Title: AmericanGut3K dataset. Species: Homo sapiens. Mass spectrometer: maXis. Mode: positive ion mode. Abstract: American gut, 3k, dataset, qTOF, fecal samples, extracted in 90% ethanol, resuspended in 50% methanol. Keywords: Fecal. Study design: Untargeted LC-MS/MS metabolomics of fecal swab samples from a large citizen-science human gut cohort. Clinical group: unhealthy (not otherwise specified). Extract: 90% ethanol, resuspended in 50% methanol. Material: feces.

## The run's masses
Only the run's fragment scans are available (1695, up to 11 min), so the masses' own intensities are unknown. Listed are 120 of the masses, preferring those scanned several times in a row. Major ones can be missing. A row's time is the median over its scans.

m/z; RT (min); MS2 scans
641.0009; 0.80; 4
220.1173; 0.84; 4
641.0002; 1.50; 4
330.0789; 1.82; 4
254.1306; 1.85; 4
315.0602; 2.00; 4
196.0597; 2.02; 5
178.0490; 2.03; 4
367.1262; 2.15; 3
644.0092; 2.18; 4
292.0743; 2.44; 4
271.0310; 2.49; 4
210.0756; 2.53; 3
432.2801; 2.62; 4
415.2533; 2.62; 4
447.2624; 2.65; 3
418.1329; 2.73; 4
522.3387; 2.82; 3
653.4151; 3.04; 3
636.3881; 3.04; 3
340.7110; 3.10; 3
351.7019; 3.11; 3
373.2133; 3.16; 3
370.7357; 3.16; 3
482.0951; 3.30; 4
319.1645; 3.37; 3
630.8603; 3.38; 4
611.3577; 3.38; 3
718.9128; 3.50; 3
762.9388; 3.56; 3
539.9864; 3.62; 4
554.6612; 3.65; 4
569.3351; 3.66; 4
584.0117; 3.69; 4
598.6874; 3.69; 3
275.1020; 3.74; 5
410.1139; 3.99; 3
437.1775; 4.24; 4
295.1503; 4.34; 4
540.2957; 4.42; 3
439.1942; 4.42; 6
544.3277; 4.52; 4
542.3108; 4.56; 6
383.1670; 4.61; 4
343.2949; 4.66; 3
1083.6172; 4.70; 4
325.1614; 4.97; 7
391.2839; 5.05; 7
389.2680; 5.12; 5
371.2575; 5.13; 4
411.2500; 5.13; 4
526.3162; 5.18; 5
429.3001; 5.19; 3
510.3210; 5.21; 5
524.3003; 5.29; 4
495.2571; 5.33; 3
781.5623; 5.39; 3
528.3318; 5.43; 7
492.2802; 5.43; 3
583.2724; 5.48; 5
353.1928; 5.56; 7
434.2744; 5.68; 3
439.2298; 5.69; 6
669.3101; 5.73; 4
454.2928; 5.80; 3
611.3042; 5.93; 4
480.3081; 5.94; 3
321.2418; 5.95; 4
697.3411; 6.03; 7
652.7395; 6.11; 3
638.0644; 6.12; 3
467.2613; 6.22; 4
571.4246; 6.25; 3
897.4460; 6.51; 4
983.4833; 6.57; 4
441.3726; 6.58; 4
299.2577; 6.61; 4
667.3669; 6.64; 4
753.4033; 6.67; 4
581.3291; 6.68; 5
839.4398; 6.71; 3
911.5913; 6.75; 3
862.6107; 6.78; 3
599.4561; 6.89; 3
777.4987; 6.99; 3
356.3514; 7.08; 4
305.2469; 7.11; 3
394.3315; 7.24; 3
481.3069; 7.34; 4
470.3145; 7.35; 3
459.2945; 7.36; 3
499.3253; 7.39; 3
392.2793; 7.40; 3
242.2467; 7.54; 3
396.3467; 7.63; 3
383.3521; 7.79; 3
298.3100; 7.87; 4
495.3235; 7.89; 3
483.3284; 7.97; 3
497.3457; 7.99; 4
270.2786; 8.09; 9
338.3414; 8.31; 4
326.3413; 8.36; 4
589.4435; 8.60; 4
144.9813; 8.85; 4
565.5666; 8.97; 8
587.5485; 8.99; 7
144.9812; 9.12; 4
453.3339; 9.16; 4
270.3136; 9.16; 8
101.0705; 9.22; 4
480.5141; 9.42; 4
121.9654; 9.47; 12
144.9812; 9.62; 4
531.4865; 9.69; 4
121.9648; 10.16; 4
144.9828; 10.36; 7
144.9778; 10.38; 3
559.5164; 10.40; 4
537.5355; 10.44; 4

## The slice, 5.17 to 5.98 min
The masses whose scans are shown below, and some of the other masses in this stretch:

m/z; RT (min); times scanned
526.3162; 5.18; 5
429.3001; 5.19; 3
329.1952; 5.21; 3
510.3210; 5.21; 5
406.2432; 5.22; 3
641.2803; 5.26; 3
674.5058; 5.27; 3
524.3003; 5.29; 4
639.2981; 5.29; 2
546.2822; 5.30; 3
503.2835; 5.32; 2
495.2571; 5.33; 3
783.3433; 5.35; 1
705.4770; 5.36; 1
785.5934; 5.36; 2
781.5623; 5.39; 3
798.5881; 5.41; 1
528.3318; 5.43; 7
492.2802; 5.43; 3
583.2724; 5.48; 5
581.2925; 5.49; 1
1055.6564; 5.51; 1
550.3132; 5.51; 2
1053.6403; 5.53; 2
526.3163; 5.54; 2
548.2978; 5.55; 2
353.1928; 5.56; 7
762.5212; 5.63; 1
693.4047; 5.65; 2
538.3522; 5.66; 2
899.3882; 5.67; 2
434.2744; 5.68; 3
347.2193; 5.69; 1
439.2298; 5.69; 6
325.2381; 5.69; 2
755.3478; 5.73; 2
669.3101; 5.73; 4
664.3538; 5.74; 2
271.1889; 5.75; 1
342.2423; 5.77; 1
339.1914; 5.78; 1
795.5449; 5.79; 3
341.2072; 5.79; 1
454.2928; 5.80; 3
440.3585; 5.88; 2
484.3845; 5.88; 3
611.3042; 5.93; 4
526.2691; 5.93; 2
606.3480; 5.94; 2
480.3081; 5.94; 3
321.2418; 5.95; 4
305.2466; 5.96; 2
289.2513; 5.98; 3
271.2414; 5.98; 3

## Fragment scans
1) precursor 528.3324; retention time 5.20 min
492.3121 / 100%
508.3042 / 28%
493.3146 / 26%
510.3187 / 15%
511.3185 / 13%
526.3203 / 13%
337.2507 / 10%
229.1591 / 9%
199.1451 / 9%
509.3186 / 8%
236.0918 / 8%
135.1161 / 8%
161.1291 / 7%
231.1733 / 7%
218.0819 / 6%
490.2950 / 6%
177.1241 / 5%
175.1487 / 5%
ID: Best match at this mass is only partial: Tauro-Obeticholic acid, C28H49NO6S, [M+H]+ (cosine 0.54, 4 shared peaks). Precursor loses 2 H2O to 492.3121. Fragments with one fitting formula: 135.1161 C10H15+.

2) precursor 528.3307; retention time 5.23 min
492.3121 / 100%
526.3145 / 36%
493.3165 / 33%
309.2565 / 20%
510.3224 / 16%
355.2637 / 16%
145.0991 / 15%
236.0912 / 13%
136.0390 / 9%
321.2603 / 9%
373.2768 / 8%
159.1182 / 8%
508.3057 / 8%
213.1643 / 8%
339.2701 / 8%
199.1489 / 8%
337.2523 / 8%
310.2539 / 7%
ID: Composition C31H46NO6+; not identified further. This scan alone may not settle the call.

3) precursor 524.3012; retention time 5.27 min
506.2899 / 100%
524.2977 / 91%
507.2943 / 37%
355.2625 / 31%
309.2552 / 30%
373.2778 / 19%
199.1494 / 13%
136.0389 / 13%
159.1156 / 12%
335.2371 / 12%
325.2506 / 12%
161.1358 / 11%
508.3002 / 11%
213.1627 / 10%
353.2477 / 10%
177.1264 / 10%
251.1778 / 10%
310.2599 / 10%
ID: Best ion formula, uncertain: C31H42NO6+. This scan alone may not settle the call. (p = 0.74)

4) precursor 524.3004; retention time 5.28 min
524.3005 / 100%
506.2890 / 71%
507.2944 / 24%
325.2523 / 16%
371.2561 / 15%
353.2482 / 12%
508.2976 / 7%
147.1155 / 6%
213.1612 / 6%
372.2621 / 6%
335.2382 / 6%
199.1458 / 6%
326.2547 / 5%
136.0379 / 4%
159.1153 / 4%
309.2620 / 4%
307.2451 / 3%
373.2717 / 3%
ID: Best ion formula, uncertain: C31H42NO6+. This scan alone may not settle the call. (p = 0.79)

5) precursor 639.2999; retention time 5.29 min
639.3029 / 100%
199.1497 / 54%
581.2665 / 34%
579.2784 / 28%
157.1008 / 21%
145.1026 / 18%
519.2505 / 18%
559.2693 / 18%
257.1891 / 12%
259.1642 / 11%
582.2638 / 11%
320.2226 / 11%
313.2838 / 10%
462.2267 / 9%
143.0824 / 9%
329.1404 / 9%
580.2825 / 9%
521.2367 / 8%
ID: Precursor loses C2H4O2 to 579.2784. Fragments with one fitting formula: 157.1008 C12H13+.

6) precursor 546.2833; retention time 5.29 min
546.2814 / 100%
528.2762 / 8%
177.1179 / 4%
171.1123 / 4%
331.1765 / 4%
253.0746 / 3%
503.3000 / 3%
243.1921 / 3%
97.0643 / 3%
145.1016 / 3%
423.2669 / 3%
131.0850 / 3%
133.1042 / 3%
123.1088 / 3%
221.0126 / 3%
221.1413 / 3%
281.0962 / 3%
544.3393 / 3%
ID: Fragments with one fitting formula: 171.1123 C8H15N2O2+, 131.0850 C10H11+.

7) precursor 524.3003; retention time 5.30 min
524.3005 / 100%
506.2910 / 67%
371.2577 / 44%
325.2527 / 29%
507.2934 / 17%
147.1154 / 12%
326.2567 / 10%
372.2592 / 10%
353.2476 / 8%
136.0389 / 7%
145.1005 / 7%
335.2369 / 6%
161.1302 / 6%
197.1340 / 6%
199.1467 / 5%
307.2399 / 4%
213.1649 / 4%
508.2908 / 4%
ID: Best ion formula, uncertain: C31H42NO6+. This scan alone may not settle the call.

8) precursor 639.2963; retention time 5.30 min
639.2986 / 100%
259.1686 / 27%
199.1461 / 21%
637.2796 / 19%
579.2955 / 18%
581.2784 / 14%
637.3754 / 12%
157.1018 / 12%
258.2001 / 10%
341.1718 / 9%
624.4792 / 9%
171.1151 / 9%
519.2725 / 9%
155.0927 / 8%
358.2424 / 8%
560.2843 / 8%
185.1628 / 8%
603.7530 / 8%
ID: Best ion formula, uncertain: C30H48NaO13+. This scan alone may not settle the call.

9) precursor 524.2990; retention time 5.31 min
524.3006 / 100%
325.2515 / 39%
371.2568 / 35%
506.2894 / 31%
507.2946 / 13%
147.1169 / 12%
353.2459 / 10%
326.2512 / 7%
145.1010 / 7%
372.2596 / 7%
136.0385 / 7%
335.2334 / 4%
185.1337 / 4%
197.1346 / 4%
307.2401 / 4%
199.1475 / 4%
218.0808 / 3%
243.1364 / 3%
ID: Best ion formula, uncertain: C31H42NO6+. This scan alone may not settle the call. (p = 0.71)

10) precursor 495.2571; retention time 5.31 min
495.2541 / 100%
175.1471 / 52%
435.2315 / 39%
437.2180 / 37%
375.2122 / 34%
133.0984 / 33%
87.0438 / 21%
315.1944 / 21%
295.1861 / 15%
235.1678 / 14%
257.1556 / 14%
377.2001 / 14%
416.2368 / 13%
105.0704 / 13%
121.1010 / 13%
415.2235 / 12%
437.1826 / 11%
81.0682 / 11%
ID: Best ion formula, uncertain: C24H40NaO9+. This scan alone may not settle the call. (p = 0.81)

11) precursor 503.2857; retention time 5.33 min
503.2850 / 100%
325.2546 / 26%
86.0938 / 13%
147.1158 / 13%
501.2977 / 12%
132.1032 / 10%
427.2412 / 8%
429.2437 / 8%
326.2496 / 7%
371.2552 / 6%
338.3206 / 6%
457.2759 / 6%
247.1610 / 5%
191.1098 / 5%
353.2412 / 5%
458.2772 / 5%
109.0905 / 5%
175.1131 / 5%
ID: Fragments with one fitting formula: 147.1158 C11H15+.

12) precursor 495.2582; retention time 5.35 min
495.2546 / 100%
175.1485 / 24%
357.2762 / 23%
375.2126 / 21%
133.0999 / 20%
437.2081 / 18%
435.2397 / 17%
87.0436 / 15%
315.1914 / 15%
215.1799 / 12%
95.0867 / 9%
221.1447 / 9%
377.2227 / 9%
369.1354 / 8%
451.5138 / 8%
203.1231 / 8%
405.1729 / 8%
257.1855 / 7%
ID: Best ion formula, uncertain: C24H40NaO9+. This scan alone may not settle the call.

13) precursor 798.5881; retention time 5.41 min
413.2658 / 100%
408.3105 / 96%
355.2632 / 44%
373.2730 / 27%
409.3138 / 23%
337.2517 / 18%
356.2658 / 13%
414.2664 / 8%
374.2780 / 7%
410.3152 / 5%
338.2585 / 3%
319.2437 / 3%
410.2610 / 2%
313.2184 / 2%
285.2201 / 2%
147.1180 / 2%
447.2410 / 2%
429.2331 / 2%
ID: Best ion formula, uncertain: C48H80NO8+. Another ion of the same compound would help confirm this. (p = 0.82)

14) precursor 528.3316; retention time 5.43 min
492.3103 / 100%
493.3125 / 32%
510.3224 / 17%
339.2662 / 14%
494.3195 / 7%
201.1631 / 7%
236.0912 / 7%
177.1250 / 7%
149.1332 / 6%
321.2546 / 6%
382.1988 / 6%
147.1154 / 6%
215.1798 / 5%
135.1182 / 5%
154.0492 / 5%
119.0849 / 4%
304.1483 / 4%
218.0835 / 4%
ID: Ion C31H46NO6+, likely [M+H]+ of C31H45NO6; structure open. (p = 0.93). Class: Steroids and steroid derivatives. This scan alone may not settle the call.
Possible structures for C31H45NO6 [M+H]+ (probability):
  CC(CCC(=O)Nc1ccc(O)c(C(=O)O)c1)C1CCC2C3CCC4CC(O)CCC4(C)C3CC(O)C12C (in silico) 0.11
  CC(CCC(=O)Nc1ccc(O)c(C(=O)O)c1)C1CCC2C3C(O)CC4CC(O)CCC4(C)C3CCC12C 0.07
  other 0.82

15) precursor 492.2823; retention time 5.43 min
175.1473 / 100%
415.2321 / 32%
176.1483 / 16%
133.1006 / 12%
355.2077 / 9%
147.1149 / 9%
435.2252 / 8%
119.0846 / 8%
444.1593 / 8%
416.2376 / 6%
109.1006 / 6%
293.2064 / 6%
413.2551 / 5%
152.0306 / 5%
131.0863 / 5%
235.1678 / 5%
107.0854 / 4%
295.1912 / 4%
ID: Ion C23H42NO10+, likely [M+NH4]+ of C23H38O10; structure open. (p = 0.83). Class: Carboxylic acids and derivatives.
Possible structures for C23H38O10 [M+NH4]+ (probability):
  (4,6,7,9-tetraacetyloxy-5-propyldecan-2-yl) acetate, CCCC(C(CC(C)OC(C)=O)OC(C)=O)C(OC(C)=O)C(CC(C)OC(C)=O)OC(C)=O 0.09
  CCCC(CC(CC(CC(CC(C)OC(C)=O)OC(C)=O)OC(C)=O)OC(C)=O)OC(C)=O (in silico) 0.05
  other 0.86

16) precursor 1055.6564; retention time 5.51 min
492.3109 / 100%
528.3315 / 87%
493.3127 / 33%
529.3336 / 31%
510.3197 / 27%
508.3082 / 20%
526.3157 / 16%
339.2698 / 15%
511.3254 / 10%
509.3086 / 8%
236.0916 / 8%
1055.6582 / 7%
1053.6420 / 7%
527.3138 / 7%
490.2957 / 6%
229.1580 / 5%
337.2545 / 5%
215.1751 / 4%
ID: Appears at about the same time as scan 14, and the two masses fit one molecule, C31H45NO6, as [M+H]+ there and [2M+H]+ here. The ion is then C62H91N2O12+.

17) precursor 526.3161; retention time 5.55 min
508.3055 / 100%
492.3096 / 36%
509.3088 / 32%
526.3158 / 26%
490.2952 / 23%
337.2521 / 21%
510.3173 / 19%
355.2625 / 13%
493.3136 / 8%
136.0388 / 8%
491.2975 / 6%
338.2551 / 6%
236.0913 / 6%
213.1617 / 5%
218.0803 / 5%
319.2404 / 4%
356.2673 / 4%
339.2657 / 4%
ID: The ion is best explained as C31H44NO6+.

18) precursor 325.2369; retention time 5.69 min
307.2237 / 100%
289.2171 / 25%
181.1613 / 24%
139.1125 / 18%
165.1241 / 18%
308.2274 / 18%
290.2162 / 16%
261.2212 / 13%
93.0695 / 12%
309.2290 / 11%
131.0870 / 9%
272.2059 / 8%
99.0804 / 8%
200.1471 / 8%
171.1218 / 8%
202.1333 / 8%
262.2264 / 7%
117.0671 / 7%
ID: Assigned ions: 261.2212 C18H29O+, 99.0804 C6H11O+, 93.0695 C7H9+. Best ion formula, uncertain: C19H33O4+.

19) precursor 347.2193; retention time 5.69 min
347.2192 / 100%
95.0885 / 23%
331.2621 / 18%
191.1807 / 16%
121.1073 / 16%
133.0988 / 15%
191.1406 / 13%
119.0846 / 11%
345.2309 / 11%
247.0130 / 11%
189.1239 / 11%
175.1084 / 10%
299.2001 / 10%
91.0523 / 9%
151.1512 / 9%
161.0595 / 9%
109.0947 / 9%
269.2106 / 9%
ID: Fragments with one fitting formula: 119.0846 C9H11+.

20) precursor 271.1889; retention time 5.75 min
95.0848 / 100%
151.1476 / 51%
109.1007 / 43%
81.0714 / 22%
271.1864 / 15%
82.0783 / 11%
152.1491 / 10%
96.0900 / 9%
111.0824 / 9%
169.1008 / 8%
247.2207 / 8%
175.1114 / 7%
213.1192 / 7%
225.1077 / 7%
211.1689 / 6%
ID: Peaks explained: 211.1689 C13H23O2+, 175.1114 C12H15O+, 169.1008 C13H13+, 151.1476 C11H19+, 109.1007 C8H13+, 95.0848 C7H11+. Ion C15H27O4+, likely [M+H]+ of C15H26O4; structure open. (p = 0.91).
Possible structures for C15H26O4 [M+H]+ (probability):
  [(Z)-2-acetyloxyundec-5-enyl] acetate, CCCCCC=CCCC(COC(C)=O)OC(C)=O 0.08
  CC(=O)OCCC1C(C)(C)CCCC1(C)OC(C)=O 0.04
  CCCCCC=CCC(CCOC(C)=O)OC(C)=O (in silico) 0.03
  other 0.85

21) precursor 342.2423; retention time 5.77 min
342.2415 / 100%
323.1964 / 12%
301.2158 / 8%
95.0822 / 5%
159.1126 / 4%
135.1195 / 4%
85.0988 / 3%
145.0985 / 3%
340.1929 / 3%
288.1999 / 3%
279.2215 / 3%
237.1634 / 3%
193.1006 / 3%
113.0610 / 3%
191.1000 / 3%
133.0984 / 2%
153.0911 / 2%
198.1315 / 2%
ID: Fragment formulas: 301.2158 C20H29O2+, 237.1634 C18H21+, 153.0911 C9H13O2+. Best ion formula, uncertain: C22H32NO2+.

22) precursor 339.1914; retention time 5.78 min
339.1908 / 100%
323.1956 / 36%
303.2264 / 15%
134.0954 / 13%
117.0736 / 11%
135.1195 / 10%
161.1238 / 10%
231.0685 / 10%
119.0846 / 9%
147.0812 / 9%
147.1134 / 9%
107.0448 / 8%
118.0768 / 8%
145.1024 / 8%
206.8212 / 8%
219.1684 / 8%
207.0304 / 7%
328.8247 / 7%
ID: Best ion formula, uncertain: C20H28NaO3+. Another ion of the same compound would help confirm this.

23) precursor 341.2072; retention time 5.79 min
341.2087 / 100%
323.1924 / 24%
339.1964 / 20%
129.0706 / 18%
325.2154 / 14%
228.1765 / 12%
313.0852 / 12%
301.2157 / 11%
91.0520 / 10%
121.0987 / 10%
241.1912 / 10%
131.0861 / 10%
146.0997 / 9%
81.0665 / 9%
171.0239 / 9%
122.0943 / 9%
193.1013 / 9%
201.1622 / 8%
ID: Peaks explained: 301.2157 C20H29O2+, 201.1622 C15H21+. Best ion formula, uncertain: C20H30NaO3+.

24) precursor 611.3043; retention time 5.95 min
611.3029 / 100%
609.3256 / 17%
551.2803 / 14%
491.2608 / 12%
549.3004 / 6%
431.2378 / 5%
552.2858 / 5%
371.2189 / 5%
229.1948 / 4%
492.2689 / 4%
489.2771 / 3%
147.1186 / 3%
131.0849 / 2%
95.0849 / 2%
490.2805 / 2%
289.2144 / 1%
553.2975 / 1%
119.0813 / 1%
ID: Best ion formula, uncertain: C29H48NaO12+. This scan alone may not settle the call. (p = 0.81)

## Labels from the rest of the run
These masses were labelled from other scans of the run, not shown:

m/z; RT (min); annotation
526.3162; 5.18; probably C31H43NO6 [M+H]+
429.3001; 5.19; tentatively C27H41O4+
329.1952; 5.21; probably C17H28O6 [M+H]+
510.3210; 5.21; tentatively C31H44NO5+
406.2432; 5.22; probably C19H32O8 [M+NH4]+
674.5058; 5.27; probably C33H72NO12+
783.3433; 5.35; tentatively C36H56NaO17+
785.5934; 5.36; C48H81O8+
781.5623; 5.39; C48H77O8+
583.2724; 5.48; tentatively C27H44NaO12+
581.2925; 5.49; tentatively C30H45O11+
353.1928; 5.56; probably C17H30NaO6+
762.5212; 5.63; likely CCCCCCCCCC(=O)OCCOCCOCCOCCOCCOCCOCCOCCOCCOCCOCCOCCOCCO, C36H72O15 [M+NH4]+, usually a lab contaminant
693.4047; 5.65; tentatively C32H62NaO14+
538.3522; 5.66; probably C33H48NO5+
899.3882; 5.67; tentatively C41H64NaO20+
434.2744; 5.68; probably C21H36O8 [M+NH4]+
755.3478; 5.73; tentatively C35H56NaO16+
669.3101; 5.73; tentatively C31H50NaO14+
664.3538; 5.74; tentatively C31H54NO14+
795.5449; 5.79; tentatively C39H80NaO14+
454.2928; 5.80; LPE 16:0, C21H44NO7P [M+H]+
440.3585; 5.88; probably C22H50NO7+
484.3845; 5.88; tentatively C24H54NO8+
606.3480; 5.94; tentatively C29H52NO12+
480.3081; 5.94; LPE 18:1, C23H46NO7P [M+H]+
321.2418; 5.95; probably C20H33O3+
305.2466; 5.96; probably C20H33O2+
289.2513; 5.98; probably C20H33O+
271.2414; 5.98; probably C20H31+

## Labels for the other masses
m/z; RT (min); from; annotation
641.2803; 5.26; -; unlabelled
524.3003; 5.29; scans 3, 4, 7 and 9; tentatively C31H42NO6+
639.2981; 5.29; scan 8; tentatively C30H48NaO13+
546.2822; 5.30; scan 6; unlabelled
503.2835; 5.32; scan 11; unlabelled
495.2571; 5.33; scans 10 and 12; tentatively C24H40NaO9+
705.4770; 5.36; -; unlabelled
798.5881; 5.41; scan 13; tentatively C48H80NO8+
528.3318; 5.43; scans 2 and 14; probably C31H45NO6 [M+H]+
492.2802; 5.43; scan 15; probably C23H38O10 [M+NH4]+
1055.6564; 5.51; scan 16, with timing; probably [2M+H]+ of the molecule that gives 528.3318 (C31H45NO6)
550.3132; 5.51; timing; probably [M+Na]+ of the molecule that gives 528.3318 (C31H45NO6)
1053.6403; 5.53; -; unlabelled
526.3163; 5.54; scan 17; C31H44NO6+
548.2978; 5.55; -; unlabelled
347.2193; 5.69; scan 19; unlabelled
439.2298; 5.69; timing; probably [M+Na]+ of the molecule that gives 434.2744 (C21H36O8)
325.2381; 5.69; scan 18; tentatively C19H33O4+
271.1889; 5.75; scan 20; probably C15H26O4 [M+H]+
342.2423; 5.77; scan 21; tentatively C22H32NO2+
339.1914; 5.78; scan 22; tentatively C20H28NaO3+
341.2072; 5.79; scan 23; tentatively C20H30NaO3+
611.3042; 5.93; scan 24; tentatively C29H48NaO12+
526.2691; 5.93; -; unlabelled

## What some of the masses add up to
- At 5.43 min, 3 masses probably come from one molecule, C31H45NO6: 528.3318 [M+H]+, 550.3132 [M+Na]+ and 1055.6564 [2M+H]+.
- At 5.68 min, 2 masses probably come from one molecule, C21H36O8: 434.2744 [M+NH4]+ and 439.2298 [M+Na]+.